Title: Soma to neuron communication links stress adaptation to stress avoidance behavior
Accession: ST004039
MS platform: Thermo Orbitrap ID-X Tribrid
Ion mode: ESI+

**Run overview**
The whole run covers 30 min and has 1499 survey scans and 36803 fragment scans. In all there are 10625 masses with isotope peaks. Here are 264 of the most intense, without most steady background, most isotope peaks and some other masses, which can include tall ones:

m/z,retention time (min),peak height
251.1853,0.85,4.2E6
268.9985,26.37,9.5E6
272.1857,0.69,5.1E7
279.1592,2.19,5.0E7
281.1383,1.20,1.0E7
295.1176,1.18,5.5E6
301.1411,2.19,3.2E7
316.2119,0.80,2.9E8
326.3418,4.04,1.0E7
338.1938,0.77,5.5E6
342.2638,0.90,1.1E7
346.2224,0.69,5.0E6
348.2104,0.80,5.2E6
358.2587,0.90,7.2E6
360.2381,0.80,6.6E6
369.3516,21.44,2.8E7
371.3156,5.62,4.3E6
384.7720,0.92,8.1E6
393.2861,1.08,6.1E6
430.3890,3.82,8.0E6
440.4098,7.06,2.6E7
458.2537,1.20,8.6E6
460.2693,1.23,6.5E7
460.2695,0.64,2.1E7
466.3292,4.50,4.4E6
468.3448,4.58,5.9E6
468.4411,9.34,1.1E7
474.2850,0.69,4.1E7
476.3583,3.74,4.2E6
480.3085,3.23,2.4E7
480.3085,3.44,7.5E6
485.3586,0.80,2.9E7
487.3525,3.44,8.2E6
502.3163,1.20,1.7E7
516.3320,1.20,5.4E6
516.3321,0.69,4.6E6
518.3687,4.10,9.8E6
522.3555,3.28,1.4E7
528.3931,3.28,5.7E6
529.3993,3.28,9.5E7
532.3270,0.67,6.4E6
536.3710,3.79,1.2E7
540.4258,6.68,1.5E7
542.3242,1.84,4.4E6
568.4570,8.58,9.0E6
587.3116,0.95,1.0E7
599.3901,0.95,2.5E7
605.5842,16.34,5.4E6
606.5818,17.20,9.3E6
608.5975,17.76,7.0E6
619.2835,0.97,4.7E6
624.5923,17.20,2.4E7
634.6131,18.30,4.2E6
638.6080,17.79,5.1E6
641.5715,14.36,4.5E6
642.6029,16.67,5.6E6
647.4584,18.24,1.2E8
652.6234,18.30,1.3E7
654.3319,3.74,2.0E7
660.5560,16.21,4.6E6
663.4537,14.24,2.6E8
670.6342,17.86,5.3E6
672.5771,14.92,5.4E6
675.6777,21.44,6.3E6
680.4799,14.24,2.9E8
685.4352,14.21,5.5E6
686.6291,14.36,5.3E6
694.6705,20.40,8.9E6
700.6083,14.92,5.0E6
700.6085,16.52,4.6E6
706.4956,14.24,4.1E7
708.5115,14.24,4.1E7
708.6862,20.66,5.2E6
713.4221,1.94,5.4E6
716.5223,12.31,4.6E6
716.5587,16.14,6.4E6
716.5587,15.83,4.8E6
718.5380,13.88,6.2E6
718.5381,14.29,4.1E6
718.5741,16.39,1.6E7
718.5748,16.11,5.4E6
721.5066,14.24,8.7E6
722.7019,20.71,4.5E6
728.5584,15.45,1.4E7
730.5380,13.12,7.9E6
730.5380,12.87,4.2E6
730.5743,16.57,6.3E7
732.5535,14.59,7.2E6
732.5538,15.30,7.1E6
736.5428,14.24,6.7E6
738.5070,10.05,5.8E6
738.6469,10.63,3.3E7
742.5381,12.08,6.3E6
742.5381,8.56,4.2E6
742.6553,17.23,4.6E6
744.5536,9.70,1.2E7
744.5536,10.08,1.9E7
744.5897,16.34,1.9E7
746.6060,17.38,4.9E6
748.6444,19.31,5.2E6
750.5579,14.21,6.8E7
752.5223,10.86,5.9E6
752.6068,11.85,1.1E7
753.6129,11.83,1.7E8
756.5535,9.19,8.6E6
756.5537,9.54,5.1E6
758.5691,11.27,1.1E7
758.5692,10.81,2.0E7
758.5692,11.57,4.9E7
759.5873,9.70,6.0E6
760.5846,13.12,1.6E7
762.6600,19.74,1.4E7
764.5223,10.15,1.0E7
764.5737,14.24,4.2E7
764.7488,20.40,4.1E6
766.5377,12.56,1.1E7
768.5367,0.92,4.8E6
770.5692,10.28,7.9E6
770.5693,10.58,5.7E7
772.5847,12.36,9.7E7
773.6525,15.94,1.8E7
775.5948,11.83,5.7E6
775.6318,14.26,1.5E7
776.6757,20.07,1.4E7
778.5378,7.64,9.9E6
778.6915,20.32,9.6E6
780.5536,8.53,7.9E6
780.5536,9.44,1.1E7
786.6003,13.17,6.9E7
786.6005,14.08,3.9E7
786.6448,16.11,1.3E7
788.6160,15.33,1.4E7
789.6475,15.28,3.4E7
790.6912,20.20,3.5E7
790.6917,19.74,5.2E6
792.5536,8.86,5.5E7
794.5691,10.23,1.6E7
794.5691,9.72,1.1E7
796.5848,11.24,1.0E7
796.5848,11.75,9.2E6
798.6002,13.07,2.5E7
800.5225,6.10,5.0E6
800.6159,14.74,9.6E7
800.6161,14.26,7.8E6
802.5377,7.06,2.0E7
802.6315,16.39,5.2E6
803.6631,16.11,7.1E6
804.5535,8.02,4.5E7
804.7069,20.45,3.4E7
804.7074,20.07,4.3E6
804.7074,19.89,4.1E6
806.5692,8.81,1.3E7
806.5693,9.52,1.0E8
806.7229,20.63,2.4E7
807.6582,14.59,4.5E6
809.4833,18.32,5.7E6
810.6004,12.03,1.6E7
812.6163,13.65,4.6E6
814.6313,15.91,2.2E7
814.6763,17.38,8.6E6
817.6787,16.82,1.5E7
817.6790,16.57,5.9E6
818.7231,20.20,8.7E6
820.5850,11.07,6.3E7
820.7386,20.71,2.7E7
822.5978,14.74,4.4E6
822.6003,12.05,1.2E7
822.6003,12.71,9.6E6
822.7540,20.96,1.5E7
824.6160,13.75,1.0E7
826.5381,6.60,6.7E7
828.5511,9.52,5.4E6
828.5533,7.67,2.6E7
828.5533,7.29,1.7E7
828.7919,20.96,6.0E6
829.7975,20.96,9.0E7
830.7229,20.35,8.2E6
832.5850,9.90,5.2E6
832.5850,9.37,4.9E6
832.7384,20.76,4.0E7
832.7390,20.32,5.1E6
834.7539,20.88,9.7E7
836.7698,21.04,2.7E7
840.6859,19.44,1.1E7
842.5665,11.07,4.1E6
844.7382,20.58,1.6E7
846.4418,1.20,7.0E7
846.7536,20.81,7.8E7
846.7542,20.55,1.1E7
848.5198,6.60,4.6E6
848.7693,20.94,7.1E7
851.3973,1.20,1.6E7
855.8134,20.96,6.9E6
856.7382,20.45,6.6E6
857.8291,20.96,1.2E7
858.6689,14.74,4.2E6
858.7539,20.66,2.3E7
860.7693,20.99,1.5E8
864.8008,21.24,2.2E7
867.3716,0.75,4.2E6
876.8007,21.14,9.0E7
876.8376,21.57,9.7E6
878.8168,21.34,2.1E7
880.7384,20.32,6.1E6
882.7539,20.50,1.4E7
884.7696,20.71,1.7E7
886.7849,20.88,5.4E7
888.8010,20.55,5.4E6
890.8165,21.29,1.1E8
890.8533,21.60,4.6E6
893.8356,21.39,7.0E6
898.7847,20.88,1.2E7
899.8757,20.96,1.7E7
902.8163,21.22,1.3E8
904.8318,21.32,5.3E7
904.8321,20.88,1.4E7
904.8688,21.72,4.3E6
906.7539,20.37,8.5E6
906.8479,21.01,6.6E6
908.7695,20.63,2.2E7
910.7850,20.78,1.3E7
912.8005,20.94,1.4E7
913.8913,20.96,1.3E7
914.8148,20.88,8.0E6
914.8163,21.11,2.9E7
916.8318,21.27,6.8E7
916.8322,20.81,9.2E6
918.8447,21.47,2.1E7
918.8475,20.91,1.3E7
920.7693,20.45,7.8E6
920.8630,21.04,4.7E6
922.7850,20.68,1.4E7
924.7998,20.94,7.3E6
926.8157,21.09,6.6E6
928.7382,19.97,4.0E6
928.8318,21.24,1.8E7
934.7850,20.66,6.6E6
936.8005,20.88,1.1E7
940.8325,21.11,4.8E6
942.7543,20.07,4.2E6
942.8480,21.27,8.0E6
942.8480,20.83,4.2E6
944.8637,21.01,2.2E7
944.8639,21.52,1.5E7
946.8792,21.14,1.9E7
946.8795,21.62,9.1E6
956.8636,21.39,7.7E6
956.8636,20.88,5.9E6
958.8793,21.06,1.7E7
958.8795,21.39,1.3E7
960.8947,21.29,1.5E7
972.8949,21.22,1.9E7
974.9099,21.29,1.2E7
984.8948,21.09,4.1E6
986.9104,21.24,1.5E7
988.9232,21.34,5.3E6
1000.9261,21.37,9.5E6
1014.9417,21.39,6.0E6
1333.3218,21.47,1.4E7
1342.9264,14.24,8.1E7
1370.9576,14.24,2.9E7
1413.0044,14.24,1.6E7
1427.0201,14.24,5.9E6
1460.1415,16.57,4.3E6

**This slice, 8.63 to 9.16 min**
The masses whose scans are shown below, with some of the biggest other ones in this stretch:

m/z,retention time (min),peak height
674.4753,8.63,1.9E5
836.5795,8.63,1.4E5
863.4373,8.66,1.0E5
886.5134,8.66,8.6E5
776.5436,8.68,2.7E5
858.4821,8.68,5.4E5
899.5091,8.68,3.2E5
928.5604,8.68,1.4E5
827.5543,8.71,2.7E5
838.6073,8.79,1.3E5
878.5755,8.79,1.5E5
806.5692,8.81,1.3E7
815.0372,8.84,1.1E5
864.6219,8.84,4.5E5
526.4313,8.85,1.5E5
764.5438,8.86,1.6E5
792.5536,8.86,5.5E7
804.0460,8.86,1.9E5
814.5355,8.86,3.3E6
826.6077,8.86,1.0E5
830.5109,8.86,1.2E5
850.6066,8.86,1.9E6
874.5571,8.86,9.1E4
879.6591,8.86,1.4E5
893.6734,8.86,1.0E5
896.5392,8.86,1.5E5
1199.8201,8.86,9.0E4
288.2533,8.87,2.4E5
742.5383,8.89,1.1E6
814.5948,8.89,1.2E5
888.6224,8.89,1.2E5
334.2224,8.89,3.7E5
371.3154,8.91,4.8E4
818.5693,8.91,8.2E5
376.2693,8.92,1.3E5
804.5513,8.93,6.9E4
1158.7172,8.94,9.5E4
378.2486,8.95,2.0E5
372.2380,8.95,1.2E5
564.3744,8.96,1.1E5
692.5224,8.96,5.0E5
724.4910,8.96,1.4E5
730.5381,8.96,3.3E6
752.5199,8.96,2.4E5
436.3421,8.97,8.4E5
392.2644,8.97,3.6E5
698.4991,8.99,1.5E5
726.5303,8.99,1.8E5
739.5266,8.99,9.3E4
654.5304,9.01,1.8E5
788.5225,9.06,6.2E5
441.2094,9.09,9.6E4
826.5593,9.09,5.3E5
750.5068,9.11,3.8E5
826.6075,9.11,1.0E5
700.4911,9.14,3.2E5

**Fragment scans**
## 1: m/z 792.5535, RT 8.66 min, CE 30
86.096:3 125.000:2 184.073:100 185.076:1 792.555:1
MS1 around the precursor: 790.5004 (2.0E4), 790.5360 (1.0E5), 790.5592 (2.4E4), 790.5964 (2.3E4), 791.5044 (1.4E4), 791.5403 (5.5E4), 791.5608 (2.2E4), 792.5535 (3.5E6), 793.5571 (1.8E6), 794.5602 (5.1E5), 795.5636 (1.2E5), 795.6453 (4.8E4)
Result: Ion formula probably C45H79NO8P+.
Peak assignments: m/z 792.555 precursor; m/z 184.073 C5H15NO4P+

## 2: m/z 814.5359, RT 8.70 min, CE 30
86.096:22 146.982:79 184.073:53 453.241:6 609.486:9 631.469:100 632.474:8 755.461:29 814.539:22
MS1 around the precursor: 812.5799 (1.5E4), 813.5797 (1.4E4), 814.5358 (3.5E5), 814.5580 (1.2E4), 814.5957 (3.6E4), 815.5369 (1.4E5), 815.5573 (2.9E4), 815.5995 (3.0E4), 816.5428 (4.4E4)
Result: Elutes with scan 1, and the two masses fit one molecule, C45H78NO8P, as [M+H]+ there and [M+Na]+ here. So this ion is probably C45H78NNaO8P+.
Peak assignments: m/z 814.539 precursor; m/z 755.461 C42H69NaO8P+; m/z 146.982 C2H5NaO4P+; m/z 86.096 C5H12N+

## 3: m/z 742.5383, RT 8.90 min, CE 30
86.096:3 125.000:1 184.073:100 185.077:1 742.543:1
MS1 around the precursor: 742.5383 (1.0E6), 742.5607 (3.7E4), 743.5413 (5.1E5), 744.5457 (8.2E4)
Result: C41H77NO8P+; most likely C41H76NO8P as [M+H]+. No structure assigned. Likely class: Glycerophospholipids.
Peak assignments: m/z 742.543 precursor; m/z 184.073 C5H15NO4P+

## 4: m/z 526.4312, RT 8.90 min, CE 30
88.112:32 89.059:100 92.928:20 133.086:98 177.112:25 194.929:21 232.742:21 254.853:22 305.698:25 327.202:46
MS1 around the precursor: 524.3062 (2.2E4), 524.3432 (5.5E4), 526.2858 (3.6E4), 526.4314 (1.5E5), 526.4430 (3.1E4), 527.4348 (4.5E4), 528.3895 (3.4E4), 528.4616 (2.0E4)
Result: The ion is C27H60NO8+.

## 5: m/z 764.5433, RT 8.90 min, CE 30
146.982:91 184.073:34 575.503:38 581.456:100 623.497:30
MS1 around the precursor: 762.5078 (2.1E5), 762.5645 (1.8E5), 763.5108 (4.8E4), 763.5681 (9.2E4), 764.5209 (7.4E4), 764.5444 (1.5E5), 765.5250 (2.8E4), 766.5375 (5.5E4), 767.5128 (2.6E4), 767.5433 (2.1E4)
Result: Ion formula probably C40H79NO10P+.
Peak assignments: m/z 581.456 C38H61O4+; m/z 575.503 C37H67O4+; m/z 184.073 C5H15NO4P+

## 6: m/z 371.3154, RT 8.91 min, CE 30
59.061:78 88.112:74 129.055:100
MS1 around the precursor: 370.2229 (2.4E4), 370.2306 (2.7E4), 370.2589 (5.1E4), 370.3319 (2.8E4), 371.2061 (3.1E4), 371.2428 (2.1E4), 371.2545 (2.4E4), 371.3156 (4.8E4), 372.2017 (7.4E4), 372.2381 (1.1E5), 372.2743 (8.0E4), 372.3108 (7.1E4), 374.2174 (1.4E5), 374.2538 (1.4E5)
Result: Ion formula probably C22H43O4+. This spectrum alone may not be enough to confirm it. Much of the strong signal is not assigned to this ion. The spectrum may be mixed.

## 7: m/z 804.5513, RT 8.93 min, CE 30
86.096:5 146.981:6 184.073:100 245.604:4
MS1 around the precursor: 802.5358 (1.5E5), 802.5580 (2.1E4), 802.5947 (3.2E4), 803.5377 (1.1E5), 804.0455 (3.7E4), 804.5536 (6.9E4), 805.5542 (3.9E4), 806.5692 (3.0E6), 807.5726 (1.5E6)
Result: Likely the lipid PC 38:7 (C46H78NO8P, [M+H]+). This scan alone may not settle the call.
Peak assignments: m/z 184.073 C5H15NO4P+; m/z 86.096 C5H12N+

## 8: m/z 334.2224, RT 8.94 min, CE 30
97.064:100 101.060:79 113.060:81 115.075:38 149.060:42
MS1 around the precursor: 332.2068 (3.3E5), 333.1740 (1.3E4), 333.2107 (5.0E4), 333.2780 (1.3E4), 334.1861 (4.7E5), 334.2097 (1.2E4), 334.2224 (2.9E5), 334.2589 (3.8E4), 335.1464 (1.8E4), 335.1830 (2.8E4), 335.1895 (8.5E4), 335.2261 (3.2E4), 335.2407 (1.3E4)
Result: The ion is C16H32NO6+.
Peak assignments: m/z 149.060 C9H9O2+; m/z 115.075 C6H11O2+; m/z 113.060 C6H9O2+; m/z 101.060 C5H9O2+; m/z 97.064 C6H9O+

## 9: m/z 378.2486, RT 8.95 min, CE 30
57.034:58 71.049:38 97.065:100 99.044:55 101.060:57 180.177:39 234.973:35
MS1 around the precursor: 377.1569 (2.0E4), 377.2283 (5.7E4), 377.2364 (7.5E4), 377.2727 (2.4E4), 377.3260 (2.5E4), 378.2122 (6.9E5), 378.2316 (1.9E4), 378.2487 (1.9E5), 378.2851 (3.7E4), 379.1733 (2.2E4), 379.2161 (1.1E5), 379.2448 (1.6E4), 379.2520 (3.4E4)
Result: The ion is C18H36NO7+.
Peak assignments: m/z 101.060 C5H9O2+; m/z 99.044 C5H7O2+; m/z 97.065 C6H9O+; m/z 71.049 C4H7O+; m/z 57.034 C3H5O+

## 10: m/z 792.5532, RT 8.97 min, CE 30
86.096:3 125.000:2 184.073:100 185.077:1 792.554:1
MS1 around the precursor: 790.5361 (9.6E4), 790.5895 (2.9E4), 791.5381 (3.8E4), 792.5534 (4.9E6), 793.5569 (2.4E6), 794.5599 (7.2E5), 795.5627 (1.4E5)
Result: This mass peaks at the same time as that of scan 2, and the two masses fit one molecule, C45H78NO8P, as [M+Na]+ there and [M+H]+ here. The ion is then C45H79NO8P+.
Peak assignments: m/z 792.554 precursor; m/z 184.073 C5H15NO4P+

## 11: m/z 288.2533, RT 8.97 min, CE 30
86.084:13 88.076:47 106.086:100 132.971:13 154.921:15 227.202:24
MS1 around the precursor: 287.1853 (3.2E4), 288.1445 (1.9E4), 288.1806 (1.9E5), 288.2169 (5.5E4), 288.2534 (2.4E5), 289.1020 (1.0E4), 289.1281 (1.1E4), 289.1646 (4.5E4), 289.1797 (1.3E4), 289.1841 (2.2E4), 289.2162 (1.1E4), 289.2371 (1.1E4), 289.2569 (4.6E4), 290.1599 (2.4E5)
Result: Lauryl diethanolamide, CCCCCCCCCCCC(=O)N(CCO)CCO or a close isomer (C16H33NO3, [M+H]+).
Ranked candidates for C16H33NO3 [M+H]+: Lauryl diethanolamide, CCCCCCCCCCCC(=O)N(CCO)CCO, p=0.16; other, p=0.84
Peak assignments: m/z 106.086 C4H12NO2+; m/z 88.076 C4H10NO+

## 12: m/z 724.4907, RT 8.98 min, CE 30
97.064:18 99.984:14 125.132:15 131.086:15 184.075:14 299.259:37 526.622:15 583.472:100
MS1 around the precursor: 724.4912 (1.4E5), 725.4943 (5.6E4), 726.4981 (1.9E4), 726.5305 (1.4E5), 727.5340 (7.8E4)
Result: The ion is C40H71NO8P+.
Peak assignments: m/z 583.472 C38H63O4+; m/z 184.075 C12H10NO+; m/z 131.086 C10H11+; m/z 125.132 C9H17+; m/z 97.064 C6H9O+

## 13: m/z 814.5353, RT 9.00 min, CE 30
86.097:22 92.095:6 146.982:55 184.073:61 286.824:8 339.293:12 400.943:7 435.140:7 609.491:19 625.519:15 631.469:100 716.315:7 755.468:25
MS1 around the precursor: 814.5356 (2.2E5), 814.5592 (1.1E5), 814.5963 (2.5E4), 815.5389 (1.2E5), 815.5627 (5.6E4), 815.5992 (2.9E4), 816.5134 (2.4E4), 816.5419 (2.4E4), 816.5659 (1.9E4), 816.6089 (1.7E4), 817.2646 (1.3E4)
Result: This mass peaks at the same time as that of scan 1, and together they fit one molecule, C45H78NO8P, as [M+H]+ there and [M+Na]+ here. That would make the ion C45H78NNaO8P+.
Peak assignments: m/z 625.519 C41H69O4+; m/z 609.491 C43H63NO+•; m/z 146.982 C2H5NaO4P+; m/z 86.097 C5H12N+

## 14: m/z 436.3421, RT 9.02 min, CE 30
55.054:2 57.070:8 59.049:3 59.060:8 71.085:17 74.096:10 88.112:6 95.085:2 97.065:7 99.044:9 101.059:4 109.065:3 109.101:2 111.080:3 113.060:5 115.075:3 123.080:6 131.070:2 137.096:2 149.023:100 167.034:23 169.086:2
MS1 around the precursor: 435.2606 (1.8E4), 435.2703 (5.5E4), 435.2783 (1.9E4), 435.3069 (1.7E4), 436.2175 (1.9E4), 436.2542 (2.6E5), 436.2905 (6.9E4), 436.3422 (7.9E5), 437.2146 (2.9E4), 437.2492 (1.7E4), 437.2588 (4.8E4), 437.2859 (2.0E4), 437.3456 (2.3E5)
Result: C26H46NO4+; most likely C26H42O4 as [M+NH4]+. No structure assigned.
Peak assignments: m/z 167.034 C8H7O4+; m/z 149.023 C8H5O3+; m/z 123.080 C8H11O+; m/z 113.060 C6H9O2+; m/z 99.044 C5H7O2+; m/z 97.065 C6H9O+; m/z 71.085 C5H11+; m/z 57.070 C4H9+

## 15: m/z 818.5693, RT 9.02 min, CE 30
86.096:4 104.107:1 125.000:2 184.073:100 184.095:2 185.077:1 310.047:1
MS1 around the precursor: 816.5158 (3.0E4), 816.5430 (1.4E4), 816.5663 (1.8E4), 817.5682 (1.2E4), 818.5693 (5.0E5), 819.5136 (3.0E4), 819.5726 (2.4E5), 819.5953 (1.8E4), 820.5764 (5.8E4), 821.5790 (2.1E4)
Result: The ion is C47H81NO8P+.
Peak assignments: m/z 184.073 C5H15NO4P+; m/z 86.096 C5H12N+

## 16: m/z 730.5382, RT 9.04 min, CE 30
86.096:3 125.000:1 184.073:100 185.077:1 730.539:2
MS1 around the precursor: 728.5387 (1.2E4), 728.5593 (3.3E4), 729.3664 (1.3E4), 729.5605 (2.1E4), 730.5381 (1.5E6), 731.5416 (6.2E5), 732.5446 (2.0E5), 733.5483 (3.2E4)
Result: The ion is C40H77NO8P+.
Peak assignments: m/z 730.539 precursor; m/z 184.073 C5H15NO4P+

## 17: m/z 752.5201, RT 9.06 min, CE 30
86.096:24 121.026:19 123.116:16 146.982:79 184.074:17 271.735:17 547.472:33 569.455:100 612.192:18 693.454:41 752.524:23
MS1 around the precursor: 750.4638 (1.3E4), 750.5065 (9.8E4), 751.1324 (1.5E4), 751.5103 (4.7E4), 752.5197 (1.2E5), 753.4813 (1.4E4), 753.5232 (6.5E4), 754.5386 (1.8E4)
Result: C40H76NNaO8P+; most likely C40H76NO8P as [M+Na]+. No structure assigned.
Peak assignments: m/z 752.524 precursor; m/z 569.455 C37H61O4+; m/z 547.472 C35H63O4+; m/z 146.982 C2H5NaO4P+; m/z 123.116 C9H15+; m/z 121.026 C5H6NaO2+; m/z 86.096 C5H12N+

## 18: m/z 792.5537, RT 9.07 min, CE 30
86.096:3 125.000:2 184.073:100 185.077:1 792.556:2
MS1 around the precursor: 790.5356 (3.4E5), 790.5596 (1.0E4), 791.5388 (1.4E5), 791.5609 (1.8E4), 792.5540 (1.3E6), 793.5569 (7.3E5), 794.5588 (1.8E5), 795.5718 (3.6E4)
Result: This mass peaks at the same time as that of scan 2, and the two masses fit one molecule, C45H78NO8P, as [M+Na]+ there and [M+H]+ here. The ion is then C45H79NO8P+.
Peak assignments: m/z 792.556 precursor; m/z 184.073 C5H15NO4P+

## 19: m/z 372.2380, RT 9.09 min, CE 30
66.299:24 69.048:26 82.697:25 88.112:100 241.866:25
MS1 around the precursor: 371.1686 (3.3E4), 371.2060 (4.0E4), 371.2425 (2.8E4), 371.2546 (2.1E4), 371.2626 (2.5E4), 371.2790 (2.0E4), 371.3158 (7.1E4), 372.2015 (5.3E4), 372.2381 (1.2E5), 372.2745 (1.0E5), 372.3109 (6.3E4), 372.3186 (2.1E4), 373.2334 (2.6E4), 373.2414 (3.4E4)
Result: Ion formula probably C19H34NO6+. The spectrum may be mixed.
Peak assignments: m/z 88.112 C5H14N+

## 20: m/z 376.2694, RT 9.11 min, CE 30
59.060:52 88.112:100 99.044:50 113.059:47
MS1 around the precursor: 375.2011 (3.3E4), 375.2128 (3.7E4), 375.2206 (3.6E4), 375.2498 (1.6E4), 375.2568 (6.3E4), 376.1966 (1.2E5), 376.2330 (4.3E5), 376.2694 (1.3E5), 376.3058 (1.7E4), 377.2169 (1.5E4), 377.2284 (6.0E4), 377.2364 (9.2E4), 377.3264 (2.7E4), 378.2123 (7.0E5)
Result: Ion formula probably C19H38NO6+. This scan alone may not settle the call. The spectrum may be mixed.
Peak assignments: m/z 113.059 C6H9O2+; m/z 99.044 C5H7O2+; m/z 88.112 C5H14N+

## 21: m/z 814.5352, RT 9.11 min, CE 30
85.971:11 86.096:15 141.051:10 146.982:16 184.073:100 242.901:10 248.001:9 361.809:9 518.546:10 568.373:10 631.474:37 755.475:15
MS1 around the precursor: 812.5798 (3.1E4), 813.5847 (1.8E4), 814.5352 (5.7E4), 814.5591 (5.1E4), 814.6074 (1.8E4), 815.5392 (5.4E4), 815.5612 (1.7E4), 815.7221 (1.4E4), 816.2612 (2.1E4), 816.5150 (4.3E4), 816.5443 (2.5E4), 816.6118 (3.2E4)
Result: This mass peaks at the same time as that of scan 1, and the two masses fit one molecule, C45H78NO8P, as [M+H]+ there and [M+Na]+ here. The ion is then C45H78NNaO8P+.
Peak assignments: m/z 568.373 C29H56NNaO6P+; m/z 146.982 C2H5NaO4P+; m/z 141.051 C5H10NaO3+; m/z 86.096 C5H12N+

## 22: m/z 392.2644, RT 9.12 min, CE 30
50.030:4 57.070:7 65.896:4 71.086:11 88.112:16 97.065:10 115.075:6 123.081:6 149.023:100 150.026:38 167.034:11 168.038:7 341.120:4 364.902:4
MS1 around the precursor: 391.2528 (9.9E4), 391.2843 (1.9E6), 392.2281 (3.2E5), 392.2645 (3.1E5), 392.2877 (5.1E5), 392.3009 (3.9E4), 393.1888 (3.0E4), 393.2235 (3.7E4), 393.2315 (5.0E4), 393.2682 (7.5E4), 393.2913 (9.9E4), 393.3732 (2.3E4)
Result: Ion formula probably C19H38NO7+. This ion alone may not settle the call. The spectrum may be mixed.
Peak assignments: m/z 167.034 C8H7O4+; m/z 149.023 C8H5O3+; m/z 123.081 C8H11O+; m/z 115.075 C6H11O2+; m/z 97.065 C6H9O+; m/z 88.112 C5H14N+; m/z 71.086 C5H11+; m/z 57.070 C4H9+

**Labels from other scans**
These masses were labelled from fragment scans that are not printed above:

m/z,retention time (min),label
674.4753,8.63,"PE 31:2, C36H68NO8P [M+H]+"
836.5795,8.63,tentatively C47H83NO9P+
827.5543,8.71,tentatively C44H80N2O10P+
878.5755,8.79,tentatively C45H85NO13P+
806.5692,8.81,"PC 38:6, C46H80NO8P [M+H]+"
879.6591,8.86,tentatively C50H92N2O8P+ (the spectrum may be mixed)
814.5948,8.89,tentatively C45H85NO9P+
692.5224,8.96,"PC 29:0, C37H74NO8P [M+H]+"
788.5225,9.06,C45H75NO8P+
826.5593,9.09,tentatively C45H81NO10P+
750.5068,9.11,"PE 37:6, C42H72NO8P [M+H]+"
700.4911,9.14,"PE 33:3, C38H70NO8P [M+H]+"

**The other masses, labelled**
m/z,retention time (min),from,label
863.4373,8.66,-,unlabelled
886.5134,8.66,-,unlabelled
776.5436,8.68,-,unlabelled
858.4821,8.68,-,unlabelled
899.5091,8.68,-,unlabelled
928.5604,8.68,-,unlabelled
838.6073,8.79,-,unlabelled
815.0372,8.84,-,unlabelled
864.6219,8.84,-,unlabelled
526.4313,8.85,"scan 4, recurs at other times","C27H60NO8+ (perhaps background, or a peak's tail)"
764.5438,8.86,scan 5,tentatively C40H79NO10P+
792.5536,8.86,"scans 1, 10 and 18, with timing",probably [M+H]+ of the molecule that gives 814.5355 (C45H78NO8P)
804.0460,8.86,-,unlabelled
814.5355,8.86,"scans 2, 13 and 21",probably C45H78NO8P [M+Na]+
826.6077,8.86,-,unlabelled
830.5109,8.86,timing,probably [M+K]+ of the molecule that gives 814.5355 (C45H78NO8P)
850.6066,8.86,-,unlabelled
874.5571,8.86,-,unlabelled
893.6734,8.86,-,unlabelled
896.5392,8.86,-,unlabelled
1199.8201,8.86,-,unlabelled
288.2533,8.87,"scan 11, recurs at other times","Lauryl diethanolamide or an isomer, C16H33NO3 [M+H]+, usually a lab contaminant (perhaps background, or a peak's tail)"
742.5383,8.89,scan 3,probably C41H76NO8P [M+H]+
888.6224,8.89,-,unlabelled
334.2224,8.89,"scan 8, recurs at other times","C16H32NO6+ (perhaps background, or a peak's tail)"
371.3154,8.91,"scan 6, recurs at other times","tentatively C22H43O4+ (the spectrum may be mixed) (perhaps background, or a peak's tail)"
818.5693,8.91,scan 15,C47H81NO8P+
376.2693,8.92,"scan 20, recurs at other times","tentatively C19H38NO6+ (the spectrum may be mixed) (perhaps background, or a peak's tail)"
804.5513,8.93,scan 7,"likely PC 38:7, C46H78NO8P [M+H]+"
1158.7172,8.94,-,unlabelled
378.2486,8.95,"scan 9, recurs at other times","C18H36NO7+ (perhaps background, or a peak's tail)"
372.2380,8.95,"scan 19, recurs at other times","tentatively C19H34NO6+ (the spectrum may be mixed) (perhaps background, or a peak's tail)"
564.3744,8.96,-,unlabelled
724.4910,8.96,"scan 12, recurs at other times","C40H71NO8P+ (perhaps background, or a peak's tail)"
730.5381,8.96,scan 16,C40H77NO8P+
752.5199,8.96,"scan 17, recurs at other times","probably C40H76NO8P [M+Na]+ (perhaps background, or a peak's tail)"
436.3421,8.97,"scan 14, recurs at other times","probably C26H42O4 [M+NH4]+ (perhaps background, or a peak's tail)"
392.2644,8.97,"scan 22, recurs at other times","tentatively C19H38NO7+ (the spectrum may be mixed) (perhaps background, or a peak's tail)"
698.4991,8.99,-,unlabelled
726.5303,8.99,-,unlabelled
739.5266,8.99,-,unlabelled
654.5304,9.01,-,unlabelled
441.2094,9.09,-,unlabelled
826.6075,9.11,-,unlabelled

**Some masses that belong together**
- At 8.86 min, 3 masses probably come from one molecule, C45H78NO8P: 814.5355 [M+Na]+, 792.5536 [M+H]+ and 830.5109 [M+K]+.